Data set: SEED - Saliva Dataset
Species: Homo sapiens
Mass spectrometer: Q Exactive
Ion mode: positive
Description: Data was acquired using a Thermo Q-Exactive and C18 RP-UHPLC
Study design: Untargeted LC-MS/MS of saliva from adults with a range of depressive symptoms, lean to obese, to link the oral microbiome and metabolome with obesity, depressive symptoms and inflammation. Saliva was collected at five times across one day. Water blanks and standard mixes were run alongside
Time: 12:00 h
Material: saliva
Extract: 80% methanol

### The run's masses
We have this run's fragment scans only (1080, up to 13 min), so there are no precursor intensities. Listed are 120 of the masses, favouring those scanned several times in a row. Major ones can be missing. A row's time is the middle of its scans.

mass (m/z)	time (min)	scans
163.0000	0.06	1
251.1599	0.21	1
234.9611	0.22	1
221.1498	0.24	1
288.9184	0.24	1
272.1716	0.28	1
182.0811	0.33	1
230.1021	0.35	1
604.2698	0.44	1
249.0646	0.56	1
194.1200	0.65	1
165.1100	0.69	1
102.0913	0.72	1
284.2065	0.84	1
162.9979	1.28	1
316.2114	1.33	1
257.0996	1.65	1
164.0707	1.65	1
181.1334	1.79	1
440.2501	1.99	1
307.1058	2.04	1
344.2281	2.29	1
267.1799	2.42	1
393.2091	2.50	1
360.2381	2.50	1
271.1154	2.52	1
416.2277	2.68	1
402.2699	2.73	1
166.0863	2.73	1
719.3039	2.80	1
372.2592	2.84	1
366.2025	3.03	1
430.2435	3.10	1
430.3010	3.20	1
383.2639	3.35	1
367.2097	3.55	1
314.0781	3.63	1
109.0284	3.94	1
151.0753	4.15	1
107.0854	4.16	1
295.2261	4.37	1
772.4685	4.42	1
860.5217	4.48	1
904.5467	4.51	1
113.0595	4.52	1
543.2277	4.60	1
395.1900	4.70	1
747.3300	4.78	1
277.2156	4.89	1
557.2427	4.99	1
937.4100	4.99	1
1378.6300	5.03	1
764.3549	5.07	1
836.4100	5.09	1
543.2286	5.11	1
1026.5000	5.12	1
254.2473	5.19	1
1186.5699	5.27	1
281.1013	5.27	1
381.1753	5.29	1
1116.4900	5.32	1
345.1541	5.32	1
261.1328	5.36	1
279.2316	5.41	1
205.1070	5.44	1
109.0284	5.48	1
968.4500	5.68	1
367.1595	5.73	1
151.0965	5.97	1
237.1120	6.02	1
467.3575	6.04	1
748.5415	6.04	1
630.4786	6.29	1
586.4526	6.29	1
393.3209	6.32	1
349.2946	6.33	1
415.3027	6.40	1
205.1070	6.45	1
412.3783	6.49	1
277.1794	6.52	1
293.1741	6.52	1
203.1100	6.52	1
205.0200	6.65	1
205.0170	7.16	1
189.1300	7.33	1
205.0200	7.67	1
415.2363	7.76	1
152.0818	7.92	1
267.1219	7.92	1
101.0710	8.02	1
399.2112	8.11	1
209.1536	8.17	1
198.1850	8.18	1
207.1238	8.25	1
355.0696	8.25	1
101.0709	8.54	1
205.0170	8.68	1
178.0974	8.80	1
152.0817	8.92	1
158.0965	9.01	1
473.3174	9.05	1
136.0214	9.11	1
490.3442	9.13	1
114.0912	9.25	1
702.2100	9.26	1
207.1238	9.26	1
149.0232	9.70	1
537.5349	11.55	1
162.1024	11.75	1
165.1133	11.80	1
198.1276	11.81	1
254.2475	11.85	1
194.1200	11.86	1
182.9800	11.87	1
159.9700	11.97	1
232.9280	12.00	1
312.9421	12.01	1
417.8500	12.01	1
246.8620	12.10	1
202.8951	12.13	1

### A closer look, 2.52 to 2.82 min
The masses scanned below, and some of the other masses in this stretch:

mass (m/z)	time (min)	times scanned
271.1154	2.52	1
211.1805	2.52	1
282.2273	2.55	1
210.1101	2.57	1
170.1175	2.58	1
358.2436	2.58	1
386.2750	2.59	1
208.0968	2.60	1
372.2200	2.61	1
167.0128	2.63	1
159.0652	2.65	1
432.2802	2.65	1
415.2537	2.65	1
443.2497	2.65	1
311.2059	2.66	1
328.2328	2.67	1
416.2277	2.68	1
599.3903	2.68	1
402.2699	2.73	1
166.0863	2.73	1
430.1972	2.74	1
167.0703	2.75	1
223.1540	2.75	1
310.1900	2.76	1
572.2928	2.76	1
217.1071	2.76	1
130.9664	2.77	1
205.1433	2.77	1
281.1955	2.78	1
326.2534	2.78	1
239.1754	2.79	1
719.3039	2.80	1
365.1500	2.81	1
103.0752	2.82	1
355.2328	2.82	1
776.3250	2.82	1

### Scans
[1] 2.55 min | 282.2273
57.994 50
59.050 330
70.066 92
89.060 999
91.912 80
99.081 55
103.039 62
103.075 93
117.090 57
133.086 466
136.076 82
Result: Ion C13H32NO5+, likely [M+NH4]+ of C13H28O5; structure open.
Assigned peaks:
  59.050 C3H7O+
  89.060 C4H9O2+
  99.081 C6H11O+
  103.039 C4H7O3+
  103.075 C5H11O2+
  133.086 C6H13O3+

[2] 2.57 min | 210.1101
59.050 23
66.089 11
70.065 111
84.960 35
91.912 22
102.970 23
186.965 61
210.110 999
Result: Tentative composition C9H17NNaO3+. Another ion of the same compound would help confirm this.

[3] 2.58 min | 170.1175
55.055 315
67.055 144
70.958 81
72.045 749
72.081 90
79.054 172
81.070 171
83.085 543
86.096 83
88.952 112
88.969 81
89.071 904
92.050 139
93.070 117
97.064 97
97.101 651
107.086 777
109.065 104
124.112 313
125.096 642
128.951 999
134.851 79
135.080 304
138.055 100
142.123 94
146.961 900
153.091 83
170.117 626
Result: Tentative composition C9H16NO2+.
Assigned peaks:
  55.055 C4H7+
  67.055 C5H7+
  72.045 C3H6NO+ (loss of C6H10O)
  72.081 C4H10N+ (loss of C5H6O2)
  79.054 C6H7+ (loss of C3H9NO2)
  81.070 C6H9+ (loss of C3H7NO2)
  83.085 C6H11+ (loss of C3H5NO2)
  86.096 C5H12N+ (loss of C4H4O2)
  92.050 C6H6N+
  93.070 C7H9+ (loss of C2H7NO2)
  97.064 C6H9O+ (loss of C3H7NO)
  97.101 C7H13+ (loss of C2H3NO2)
  107.086 C8H11+ (loss of CH5NO2)
  109.065 C7H9O+ (loss of C2H7NO)
  124.112 C8H14N+ (loss of CH2O2)
  125.096 C8H13O+ (loss of CH3NO)
  135.080 C9H11O+ (loss of H2O + NH3)
  142.123 C8H16NO+ (loss of CO)
  153.091 C9H13O2+ (loss of NH3)
  170.117 C9H16NO2+ (precursor)

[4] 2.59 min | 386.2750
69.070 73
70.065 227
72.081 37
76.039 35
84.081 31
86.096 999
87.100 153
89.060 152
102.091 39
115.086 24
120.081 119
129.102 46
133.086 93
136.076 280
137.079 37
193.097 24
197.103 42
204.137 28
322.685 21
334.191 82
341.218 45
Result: By mass alone: 136.076 C8H10NO+, 133.086 C6H13O3+, 120.081 C8H10N+, 89.060 C4H9O2+, 86.096 C5H12N+, 70.065 C4H8N+, 69.070 C5H9+.

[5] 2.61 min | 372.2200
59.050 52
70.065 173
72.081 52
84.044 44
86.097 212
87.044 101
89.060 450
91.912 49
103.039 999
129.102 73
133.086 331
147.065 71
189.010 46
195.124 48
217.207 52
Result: Candidate ion formulas, none certain: C19H34NO4S+, score 0.89. If right, neutral C19H33NO4S, [M+H]+. Assuming C19H34NO4S+: assigned product ions: 147.065 C6H11O4+, 103.039 C4H7O3+, 87.044 C4H7O2+, 86.097 C5H12N+, 84.044 C4H6NO+, 72.081 C4H10N+, 70.065 C4H8N+, 59.050 C3H7O+.

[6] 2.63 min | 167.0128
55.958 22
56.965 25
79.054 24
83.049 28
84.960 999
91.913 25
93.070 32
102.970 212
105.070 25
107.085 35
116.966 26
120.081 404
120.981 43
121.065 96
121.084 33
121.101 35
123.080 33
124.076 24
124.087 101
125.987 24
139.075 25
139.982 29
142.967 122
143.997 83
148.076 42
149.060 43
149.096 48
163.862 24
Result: Probably not a sample metabolite as such: calcium adduct ion, CaC5H7N2O2+. A better scan would help confirm this.

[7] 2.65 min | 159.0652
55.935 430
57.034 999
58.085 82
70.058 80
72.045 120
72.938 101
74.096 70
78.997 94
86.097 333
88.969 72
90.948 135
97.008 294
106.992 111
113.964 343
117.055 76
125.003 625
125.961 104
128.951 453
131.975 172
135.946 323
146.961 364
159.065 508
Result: By mass alone: 117.055 C5H9O3+, 57.034 C3H5O+.

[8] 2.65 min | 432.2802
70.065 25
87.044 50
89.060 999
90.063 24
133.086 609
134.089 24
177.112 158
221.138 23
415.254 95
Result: Likely Nonaethylene glycol, OCCOCCOCCOCCOCCOCCOCCOCCOCCO (C18H38O10, [M+NH4]+). Class: Organooxygen compounds.
Assigned peaks:
  87.044 C4H7O2+
  89.060 C4H9O2+ (piece *CCOCCO)
  133.086 C6H13O3+ (piece *CCOCCOCCO)
  177.112 C8H17O4+ (piece *CCOCCOCCOCCO)
  415.254 C18H39O10+ (loss of NH3)
Structure candidates for C18H38O10 [M+NH4]+, most likely first:
  Nonaethylene glycol, OCCOCCOCCOCCOCCOCCOCCOCCOCCO (88%)
  something else (12%)

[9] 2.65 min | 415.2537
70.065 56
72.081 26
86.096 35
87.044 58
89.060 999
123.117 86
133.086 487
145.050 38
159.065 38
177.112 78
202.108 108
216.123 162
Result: Elutes with scan 8, and together they fit one molecule, C18H38O10, as [M+NH4]+ there and [M+H]+ here. Likely Nonaethylene glycol, OCCOCCOCCOCCOCCOCCOCCOCCOCCO (C18H38O10, [M+H]+).
Assigned peaks:
  87.044 C4H7O2+
  89.060 C4H9O2+ (piece *CCOCCO)
  123.117 C9H15+
  133.086 C6H13O3+ (piece *CCOCCOCCO)
  177.112 C8H17O4+ (piece *CCOCCOCCOCCO)
Structure candidates for C18H38O10 [M+H]+, most likely first:
  Nonaethylene glycol, OCCOCCOCCOCCOCCOCCOCCOCCOCCO (73%)
  something else (27%)

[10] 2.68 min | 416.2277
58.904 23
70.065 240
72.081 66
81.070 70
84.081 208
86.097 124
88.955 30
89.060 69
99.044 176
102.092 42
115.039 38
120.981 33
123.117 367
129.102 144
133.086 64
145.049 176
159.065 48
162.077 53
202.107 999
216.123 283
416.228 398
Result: Ion C20H34NO8+, likely [M+H]+ of C20H33NO8; structure open. A better scan would help confirm this.
Assigned peaks:
  70.065 C4H8N+
  72.081 C4H10N+
  81.070 C6H9+
  84.081 C5H10N+
  86.097 C5H12N+
  89.060 C4H9O2+
  99.044 C5H7O2+
  102.092 C5H12NO+
  123.117 C9H15+
  133.086 C6H13O3+
  145.049 C6H9O4+
  159.065 C7H11O4+
  162.077 C6H12NO4+
  202.107 C9H16NO4+
  216.123 C10H18NO4+
  416.228 C20H34NO8+ (precursor)

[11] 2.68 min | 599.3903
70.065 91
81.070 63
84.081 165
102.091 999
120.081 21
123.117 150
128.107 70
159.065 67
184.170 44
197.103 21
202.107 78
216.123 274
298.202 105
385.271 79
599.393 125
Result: By mass alone: 159.065 C7H11O4+, 128.107 C7H14NO+, 123.117 C9H15+, 102.091 C5H12NO+, 84.081 C5H10N+, 81.070 C6H9+, 70.065 C4H8N+. Candidate ion formulas, none certain: C31H55N2O9+, score 0.39.

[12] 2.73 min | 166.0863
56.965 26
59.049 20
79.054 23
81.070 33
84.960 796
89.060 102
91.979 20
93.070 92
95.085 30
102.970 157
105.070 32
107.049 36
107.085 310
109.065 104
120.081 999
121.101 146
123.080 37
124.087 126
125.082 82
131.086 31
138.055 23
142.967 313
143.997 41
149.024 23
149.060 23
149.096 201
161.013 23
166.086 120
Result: Tentatively Phenylalanine, NC(Cc1ccccc1)C(=O)O or a related isomer (C9H11NO2, [M+H]+).

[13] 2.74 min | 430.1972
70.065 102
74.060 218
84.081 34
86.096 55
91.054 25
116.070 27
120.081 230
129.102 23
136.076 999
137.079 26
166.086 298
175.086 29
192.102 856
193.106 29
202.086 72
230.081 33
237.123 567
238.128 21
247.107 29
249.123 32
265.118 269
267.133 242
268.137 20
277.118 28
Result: [M+H]+ of C22H27N3O6; probably Tyr-Thr-Phe, CC(O)C(NC(=O)C(N)Cc1ccc(O)cc1)C(=O)NC(Cc1ccccc1)C(=O)O or a near isomer. Class: Carboxylic acids and derivatives.
Assigned peaks:
  70.065 C4H8N+
  74.060 C3H8NO+
  86.096 C5H12N+
  120.081 C8H10N+
  136.076 C8H10NO+
  166.086 C9H12NO2+
  192.102 C11H14NO2+
  202.086 C12H12NO2+
  237.123 C12H17N2O3+
  265.118 C13H17N2O4+
  267.133 C13H19N2O4+

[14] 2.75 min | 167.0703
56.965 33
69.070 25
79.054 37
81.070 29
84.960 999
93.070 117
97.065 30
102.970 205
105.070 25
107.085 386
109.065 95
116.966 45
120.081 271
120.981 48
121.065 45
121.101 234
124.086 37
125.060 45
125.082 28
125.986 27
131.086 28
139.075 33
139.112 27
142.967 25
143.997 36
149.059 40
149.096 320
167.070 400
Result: Losses from the precursor: C2H2O3 to 93.070. By mass alone: 109.065 C7H9O+, 107.085 C8H11+, 93.070 C7H9+.

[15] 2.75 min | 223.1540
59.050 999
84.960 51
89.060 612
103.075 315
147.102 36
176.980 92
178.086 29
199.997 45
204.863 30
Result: [M+H]+ of C10H22O5; probably Tetraglyme, COCCOCCOCCOCCOC or a near isomer. Class: Organooxygen compounds.
Assigned peaks:
  59.050 C3H7O+
  89.060 C4H9O2+
  103.075 C5H11O2+
Structure candidates for C10H22O5 [M+H]+, most likely first:
  Tetraglyme, COCCOCCOCCOCCOC (20%)
  CC(O)COC(C)COCCOCCO (in silico) (4%)
  something else (76%)

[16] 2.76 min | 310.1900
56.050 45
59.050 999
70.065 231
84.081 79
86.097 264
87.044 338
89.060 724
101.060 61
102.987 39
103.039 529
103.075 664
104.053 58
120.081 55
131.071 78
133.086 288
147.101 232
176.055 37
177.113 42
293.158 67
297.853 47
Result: By mass alone: 147.101 C7H15O3+, 133.086 C6H13O3+, 131.071 C6H11O3+, 120.081 C8H10N+, 103.075 C5H11O2+, 103.039 C4H7O3+, 101.060 C5H9O2+, 89.060 C4H9O2+, 87.044 C4H7O2+, 86.097 C5H12N+, 84.081 C5H10N+, 70.065 C4H8N+, 59.050 C3H7O+.

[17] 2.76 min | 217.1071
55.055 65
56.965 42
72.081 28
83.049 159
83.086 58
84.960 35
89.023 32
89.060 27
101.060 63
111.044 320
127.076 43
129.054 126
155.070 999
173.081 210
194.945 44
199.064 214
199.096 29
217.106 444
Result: [M+H]+ of C10H16O5; best candidate, uncertain: Lactone G (AA-DEG), O=C1CCCCC(=O)OCCOCCO1.
Assigned peaks:
  55.055 C4H7+
  83.049 C5H7O+
  83.086 C6H11+
  101.060 C5H9O2+
  111.044 C6H7O2+
  127.076 C7H11O2+ (loss of C3H6O3)
  129.054 C6H9O3+ (loss of C4H8O2)
  155.070 C8H11O3+ (loss of C2H6O2)
  173.081 C8H13O4+ (loss of C2H4O)
  217.106 C10H17O5+ (precursor)
Structure candidates for C10H16O5 [M+H]+, most likely first:
  Lactone G (AA-DEG), O=C1CCCCC(=O)OCCOCCO1 (61%)
  something else (39%)

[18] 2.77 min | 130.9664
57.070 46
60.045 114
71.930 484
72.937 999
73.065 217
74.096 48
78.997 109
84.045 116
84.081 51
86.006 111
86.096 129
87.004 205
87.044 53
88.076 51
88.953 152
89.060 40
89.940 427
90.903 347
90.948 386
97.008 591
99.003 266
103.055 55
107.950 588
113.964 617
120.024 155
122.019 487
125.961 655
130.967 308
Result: Probably not a sample metabolite as such: iron adduct ion, FeC2H5NO2+.

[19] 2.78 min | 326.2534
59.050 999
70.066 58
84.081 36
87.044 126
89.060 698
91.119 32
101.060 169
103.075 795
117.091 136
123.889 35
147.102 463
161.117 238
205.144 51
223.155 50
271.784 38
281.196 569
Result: Tentative composition C15H36NO6+.
Assigned peaks:
  59.050 C3H7O+
  87.044 C4H7O2+
  89.060 C4H9O2+
  101.060 C5H9O2+
  103.075 C5H11O2+
  117.091 C6H13O2+
  147.102 C7H15O3+
  161.117 C8H17O3+
  223.155 C10H23O5+
  281.196 C13H29O6+ (loss of C2H7N)

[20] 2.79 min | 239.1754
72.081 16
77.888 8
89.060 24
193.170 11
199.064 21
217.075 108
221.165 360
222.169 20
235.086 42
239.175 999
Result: Ion C13H23N2O2+, likely [M+H]+ of C13H22N2O2; structure open.
Assigned peaks:
  72.081 C4H10N+
  221.165 C13H21N2O+ (loss of H2O)
  239.175 C13H23N2O2+ (precursor)
Structure candidates for C13H22N2O2 [M+H]+, most likely first:
  10-(1H-imidazol-5-yl)decanoic acid, O=C(O)CCCCCCCCCc1cnc[nH]1 (24%)
  9-(1-methylimidazol-2-yl)nonanoic acid, Cn1ccnc1CCCCCCCCC(=O)O (3%)
  something else (73%)

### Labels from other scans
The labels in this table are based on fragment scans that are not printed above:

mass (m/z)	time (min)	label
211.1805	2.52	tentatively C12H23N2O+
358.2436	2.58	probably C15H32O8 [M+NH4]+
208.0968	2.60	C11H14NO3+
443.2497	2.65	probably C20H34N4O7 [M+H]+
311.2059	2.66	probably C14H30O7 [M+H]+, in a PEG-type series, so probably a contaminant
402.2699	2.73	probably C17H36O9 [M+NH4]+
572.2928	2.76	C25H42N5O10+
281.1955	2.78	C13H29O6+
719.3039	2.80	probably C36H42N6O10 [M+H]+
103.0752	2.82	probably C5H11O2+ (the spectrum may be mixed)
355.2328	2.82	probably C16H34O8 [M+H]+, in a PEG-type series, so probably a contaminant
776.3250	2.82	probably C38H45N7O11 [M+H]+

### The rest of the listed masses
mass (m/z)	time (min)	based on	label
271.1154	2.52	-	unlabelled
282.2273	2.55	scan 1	probably C13H28O5 [M+NH4]+
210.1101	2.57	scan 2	tentatively C9H17NNaO3+
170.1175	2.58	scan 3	tentatively C9H16NO2+
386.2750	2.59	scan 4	unlabelled
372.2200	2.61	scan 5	unlabelled
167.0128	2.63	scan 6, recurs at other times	probably a calcium adduct ion (perhaps background, or a peak's tail)
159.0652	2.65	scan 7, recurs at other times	unlabelled (perhaps background, or a peak's tail)
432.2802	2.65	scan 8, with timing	probably [M+NH4]+ of the molecule that gives 415.2537 (likely Nonaethylene glycol), usually a lab contaminant
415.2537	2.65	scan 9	likely Nonaethylene glycol, C18H38O10 [M+H]+, usually a lab contaminant
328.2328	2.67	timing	probably [M+NH4]+ of the molecule that gives 311.2059 (C14H30O7), in a PEG-type series, so probably a contaminant
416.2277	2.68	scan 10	probably C20H33NO8 [M+H]+
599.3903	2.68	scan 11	unlabelled
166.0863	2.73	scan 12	tentatively Phenylalanine or an isomer, C9H11NO2 [M+H]+
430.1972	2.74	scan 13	likely Tyr-Thr-Phe or an isomer, C22H27N3O6 [M+H]+
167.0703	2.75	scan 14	unlabelled
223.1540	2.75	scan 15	likely Tetraglyme or an isomer, C10H22O5 [M+H]+, usually a lab contaminant
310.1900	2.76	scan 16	unlabelled
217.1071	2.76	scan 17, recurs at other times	tentatively Lactone G (AA-DEG), C10H16O5 [M+H]+, usually a lab contaminant (perhaps background, or a peak's tail)
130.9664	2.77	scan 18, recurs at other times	probably an iron adduct ion (perhaps background, or a peak's tail)
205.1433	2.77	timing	probably [M+H-H2O]+ of the molecule that gives 223.1540 (likely Tetraglyme or an isomer), usually a lab contaminant
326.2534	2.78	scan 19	tentatively C15H36NO6+
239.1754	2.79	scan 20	probably C13H22N2O2 [M+H]+
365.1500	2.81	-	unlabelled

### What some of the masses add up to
- At 2.65 min, 2 masses probably come from one molecule, likely Nonaethylene glycol (C18H38O10), usually a lab contaminant: 415.2537 [M+H]+ and 432.2802 [M+NH4]+.
- At 2.66 min, 2 masses probably come from one molecule, C14H30O7, in a PEG-type series, so probably a contaminant: 311.2059 [M+H]+ and 328.2328 [M+NH4]+.
- At 2.75 min, 2 masses probably come from one molecule, likely Tetraglyme or an isomer (C10H22O5), usually a lab contaminant: 223.1540 [M+H]+ and 205.1433 [M+H-H2O]+.